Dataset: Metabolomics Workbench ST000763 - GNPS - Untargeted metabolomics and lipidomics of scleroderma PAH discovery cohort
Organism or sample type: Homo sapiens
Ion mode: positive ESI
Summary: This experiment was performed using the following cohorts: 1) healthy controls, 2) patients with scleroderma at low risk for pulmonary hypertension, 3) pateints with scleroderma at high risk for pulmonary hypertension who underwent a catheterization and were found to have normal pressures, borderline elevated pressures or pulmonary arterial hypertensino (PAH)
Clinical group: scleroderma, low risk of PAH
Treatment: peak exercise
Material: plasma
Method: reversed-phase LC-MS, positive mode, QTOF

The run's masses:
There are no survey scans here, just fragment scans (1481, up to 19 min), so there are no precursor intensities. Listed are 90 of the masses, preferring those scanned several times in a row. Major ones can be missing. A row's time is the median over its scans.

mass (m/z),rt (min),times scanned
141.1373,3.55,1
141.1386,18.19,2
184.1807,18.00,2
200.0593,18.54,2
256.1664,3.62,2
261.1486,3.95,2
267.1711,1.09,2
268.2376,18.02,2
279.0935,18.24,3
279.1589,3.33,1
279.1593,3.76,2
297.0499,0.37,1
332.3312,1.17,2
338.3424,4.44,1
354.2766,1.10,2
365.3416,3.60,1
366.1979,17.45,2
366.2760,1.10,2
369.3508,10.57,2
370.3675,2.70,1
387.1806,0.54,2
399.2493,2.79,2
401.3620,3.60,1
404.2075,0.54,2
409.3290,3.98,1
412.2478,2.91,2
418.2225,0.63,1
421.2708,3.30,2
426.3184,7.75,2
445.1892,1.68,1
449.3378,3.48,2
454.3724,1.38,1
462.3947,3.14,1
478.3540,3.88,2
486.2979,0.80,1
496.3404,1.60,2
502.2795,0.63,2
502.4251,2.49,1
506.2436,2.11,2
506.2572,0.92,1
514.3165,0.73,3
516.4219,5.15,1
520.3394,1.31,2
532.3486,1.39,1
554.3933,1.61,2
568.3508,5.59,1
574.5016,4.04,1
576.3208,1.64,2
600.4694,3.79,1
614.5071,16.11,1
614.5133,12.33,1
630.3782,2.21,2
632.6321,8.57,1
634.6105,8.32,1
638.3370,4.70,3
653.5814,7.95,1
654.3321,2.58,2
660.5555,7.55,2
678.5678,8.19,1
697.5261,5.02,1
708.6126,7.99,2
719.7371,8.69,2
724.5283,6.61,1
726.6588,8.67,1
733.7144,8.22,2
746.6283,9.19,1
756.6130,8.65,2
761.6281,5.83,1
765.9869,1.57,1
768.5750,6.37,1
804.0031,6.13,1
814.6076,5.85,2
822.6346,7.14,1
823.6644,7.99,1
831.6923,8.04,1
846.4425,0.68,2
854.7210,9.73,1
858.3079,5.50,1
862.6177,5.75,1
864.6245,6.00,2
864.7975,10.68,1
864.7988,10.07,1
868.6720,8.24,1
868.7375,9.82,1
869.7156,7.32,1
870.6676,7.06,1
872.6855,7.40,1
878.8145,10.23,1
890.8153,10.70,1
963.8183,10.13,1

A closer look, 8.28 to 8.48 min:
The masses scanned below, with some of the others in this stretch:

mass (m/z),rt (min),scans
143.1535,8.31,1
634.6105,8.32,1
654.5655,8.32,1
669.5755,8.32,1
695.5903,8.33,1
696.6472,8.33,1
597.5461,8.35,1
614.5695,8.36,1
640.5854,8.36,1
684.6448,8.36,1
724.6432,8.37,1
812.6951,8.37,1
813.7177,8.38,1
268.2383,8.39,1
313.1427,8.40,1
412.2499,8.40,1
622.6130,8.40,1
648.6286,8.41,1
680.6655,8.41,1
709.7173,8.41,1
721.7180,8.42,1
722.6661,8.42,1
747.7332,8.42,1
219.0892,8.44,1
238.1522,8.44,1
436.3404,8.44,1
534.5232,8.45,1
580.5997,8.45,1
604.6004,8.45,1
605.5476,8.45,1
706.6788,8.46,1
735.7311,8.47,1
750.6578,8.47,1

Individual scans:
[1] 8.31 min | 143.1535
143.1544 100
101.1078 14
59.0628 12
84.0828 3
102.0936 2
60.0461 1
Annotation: Likely formula C8H18N2 ([M+H]+, ion C8H19N2+).

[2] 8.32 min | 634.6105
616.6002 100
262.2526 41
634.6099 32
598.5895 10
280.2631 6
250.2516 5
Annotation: The ion is C41H80NO3+.
Peak assignments:
- 634.6099 precursor
- 616.6002 C41H78NO2+ loss of H2O
- 598.5895 C41H76NO+ loss of 2 H2O
- 280.2631 C18H34NO+
- 262.2526 C18H32N+

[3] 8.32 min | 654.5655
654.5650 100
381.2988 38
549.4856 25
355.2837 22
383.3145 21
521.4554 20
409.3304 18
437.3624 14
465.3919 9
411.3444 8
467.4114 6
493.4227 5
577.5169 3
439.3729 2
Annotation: [M+NH4]+ of TG 36:1, C39H72O6 (rule-based lipid annotation). Only the total of carbons and double bonds is known.
Peak assignments:
- 654.5650 precursor
- 577.5169 C37H69O4+ loss of C2H7NO2
- 549.4856 C35H65O4+
- 521.4554 C33H61O4+
- 493.4227 C31H57O4+
- 467.4114 C29H55O4+
- 465.3919 C29H53O4+
- 437.3624 C27H49O4+
- 409.3304 C25H45O4+
- 383.3145 C23H43O4+
- 381.2988 C23H41O4+
- 355.2837 C21H39O4+

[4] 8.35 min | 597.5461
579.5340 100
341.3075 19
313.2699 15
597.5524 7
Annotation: Likely formula C37H72O5 ([M+H]+, ion C37H73O5+). Class: Glycerolipids.
Peak assignments:
- 597.5524 precursor
- 579.5340 C37H71O4+ loss of H2O
- 341.3075 C21H41O3+

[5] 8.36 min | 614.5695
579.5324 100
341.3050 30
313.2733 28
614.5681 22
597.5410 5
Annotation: Elutes with scan 4, and the two masses fit one molecule, C37H72O5, as [M+H]+ there and [M+NH4]+ here. The fragments point to diacylglycerol: DG 16:0_18:0, C37H72O5, [M+NH4]+. The spectrum gives chain length, not branching or attachment site.
Peak assignments:
- 614.5681 precursor
- 579.5324 C37H71O4+ loss of H2O + NH3
- 341.3050 C21H41O3+
- 313.2733 C19H37O3+

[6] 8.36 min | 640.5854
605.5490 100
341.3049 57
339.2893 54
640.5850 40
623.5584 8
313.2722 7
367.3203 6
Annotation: DG 18:0_18:1, C39H74O5, [M+NH4]+; diacylglycerol by its class-specific fragments. Chain lengths come from the fragments; sn-positions and double-bond positions are open.
Peak assignments:
- 640.5850 precursor
- 623.5584 C39H75O5+ loss of NH3
- 605.5490 C39H73O4+ loss of H2O + NH3
- 367.3203 C23H43O3+
- 341.3049 C21H41O3+
- 339.2893 C21H39O3+
- 313.2722 C19H37O3+

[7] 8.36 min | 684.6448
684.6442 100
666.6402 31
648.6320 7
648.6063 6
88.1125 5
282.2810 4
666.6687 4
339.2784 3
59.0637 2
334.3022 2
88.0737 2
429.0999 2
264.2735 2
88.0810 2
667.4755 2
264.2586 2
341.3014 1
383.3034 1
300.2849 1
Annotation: Ranked ion formulas (unconfirmed): C42H86NO5+, score 0.36. Small ions: 88.1125 C5H14N+.

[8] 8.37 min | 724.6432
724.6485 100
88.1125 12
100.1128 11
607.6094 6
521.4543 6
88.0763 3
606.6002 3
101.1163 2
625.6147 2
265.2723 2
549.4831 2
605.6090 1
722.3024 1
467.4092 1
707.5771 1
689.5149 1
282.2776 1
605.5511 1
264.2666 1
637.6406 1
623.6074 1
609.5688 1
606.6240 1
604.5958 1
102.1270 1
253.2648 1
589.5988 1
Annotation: Best ion formula, uncertain: C44H86NO6+.
Peak assignments:
- 724.6485 precursor
- 625.6147 C40H81O4+ loss of C4H5NO2
- 607.6094 C43H77N+•
- 606.6002 C43H76N+
- 605.5511 C39H73O4+
- 521.4543 C33H61O4+
- 467.4092 C29H55O4+
- 102.1270 C6H16N+
- 100.1128 C6H14N+
- 88.1125 C5H14N+
- 88.0763 C4H10NO+

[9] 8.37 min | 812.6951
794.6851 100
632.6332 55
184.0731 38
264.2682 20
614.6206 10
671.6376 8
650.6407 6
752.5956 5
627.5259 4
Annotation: Precursor loses H2O to 794.6851, C6H12O6 to 632.6332.

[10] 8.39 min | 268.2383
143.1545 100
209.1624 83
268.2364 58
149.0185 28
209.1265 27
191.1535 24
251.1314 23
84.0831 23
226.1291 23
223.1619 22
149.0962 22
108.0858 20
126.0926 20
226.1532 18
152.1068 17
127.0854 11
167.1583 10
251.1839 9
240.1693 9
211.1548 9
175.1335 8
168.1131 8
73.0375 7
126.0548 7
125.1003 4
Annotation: Small ions: 143.1545 C8H19N2+, 126.0926 C7H12NO+.

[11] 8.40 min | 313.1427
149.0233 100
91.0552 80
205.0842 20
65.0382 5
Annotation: Likely Benzyl butyl phthalate, CCCCOC(=O)c1ccccc1C(=O)OCc1ccccc1 or a close isomer (C19H20O4, [M+H]+). Class: Benzene and substituted derivatives.
Peak assignments:
- 149.0233 C8H5O3+
- 91.0552 C7H7+
- 65.0382 C5H5+
Possible structures for C19H20O4 [M+H]+ (probability):
- 0.45 Benzyl butyl phthalate, CCCCOC(=O)c1ccccc1C(=O)OCc1ccccc1
- 0.55 not listed

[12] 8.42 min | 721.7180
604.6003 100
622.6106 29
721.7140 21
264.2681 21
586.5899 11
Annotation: Ranked ion formulas (unconfirmed): C46H93N2O3+, score 0.34.

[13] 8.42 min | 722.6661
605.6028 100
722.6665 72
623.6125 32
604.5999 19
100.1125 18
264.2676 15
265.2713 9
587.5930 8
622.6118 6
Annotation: Best ion formula, uncertain: C45H88NO5+.
Peak assignments:
- 722.6665 precursor
- 623.6125 C44H79O+
- 622.6118 C40H80NO3+
- 605.6028 C44H77+
- 604.5999 C40H78NO2+
- 264.2676 C18H34N+
- 100.1125 C6H14N+

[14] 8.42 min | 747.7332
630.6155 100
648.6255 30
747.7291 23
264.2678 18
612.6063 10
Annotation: Tentatively the lipid Cer 48:3;O2 (C48H91NO3, [M+NH4]+).
Peak assignments:
- 747.7291 precursor
- 648.6255 C42H82NO3+ loss of C6H13N
- 630.6155 C42H80NO2+
- 264.2678 C18H34N+

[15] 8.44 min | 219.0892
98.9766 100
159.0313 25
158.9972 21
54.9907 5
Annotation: Reads as metal adduct ion.

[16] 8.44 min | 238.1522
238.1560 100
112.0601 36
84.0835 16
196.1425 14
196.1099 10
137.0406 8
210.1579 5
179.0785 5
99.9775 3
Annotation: Precursor loses CO to 210.1579, C2H2O to 196.1425, C3H9N to 179.0785.

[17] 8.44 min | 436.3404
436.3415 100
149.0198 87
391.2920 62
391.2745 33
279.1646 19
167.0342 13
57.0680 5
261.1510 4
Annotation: Likely formula C26H42O4 ([M+NH4]+, ion C26H46NO4+).

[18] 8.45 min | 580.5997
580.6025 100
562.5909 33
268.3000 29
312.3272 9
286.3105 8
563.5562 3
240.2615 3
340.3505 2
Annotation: Likely formula C38H77NO2 ([M+H]+, ion C38H78NO2+).
Peak assignments:
- 580.6025 precursor
- 562.5909 C38H76NO+ loss of H2O
- 312.3272 C20H42NO+
- 286.3105 C18H40NO+
- 268.3000 C18H38N+
Possible structures for C38H77NO2 [M+H]+ (probability):
- 0.29 N-[(2S,3R)-3-hydroxyoctadecan-2-yl]icosanamide, CCCCCCCCCCCCCCCCCCCC(=O)NC(C)C(O)CCCCCCCCCCCCCCC
- 0.10 N-(1-hydroxyoctadecan-2-yl)icosanamide, CCCCCCCCCCCCCCCCCCCC(=O)NC(CO)CCCCCCCCCCCCCCCC
- 0.61 not listed

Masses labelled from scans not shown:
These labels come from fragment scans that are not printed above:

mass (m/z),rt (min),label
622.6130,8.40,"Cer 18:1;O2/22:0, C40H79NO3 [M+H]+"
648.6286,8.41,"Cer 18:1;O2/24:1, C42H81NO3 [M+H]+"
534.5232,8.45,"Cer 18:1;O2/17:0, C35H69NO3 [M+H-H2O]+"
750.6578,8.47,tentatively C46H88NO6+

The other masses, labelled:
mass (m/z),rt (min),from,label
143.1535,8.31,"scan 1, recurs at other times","probably C8H18N2 [M+H]+ (perhaps background, or a peak's tail)"
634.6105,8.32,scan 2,C41H80NO3+
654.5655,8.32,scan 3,"TG 36:1, C39H72O6 [M+NH4]+"
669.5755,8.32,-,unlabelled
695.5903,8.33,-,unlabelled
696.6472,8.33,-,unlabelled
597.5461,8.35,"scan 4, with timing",probably [M+H]+ of the molecule that gives 614.5695 (DG 16:0_18:0)
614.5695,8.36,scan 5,"DG 16:0_18:0, C37H72O5 [M+NH4]+"
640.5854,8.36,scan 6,"DG 18:0_18:1, C39H74O5 [M+NH4]+"
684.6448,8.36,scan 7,unlabelled
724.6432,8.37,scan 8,tentatively C44H86NO6+
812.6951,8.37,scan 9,unlabelled
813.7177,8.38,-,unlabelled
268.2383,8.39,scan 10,unlabelled
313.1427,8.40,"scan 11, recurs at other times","likely Benzyl butyl phthalate or an isomer, C19H20O4 [M+H]+, usually a lab contaminant (perhaps background, or a peak's tail)"
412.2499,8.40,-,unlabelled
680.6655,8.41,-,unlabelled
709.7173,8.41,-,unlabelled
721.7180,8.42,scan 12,unlabelled
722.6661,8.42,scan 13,tentatively C45H88NO5+
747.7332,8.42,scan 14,"tentatively Cer 48:3;O2, C48H91NO3 [M+NH4]+"
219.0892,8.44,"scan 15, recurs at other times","probably a metal adduct ion (perhaps background, or a peak's tail)"
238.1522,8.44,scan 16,unlabelled
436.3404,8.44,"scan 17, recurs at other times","probably C26H42O4 [M+NH4]+ (perhaps background, or a peak's tail)"
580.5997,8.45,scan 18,probably C38H77NO2 [M+H]+
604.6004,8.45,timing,probably [M+H-H2O]+ of the molecule that gives 622.6130 (Cer 18:1;O2/22:0)
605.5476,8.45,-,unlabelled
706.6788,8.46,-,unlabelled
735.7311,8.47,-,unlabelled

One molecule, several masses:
- At 8.36 min, 2 masses probably come from one molecule, DG 16:0_18:0 (C37H72O5): 614.5695 [M+NH4]+ and 597.5461 [M+H]+.
- At 8.40 min, 2 masses probably come from one molecule, Cer 18:1;O2/22:0 (C40H79NO3): 622.6130 [M+H]+ and 604.6004 [M+H-H2O]+.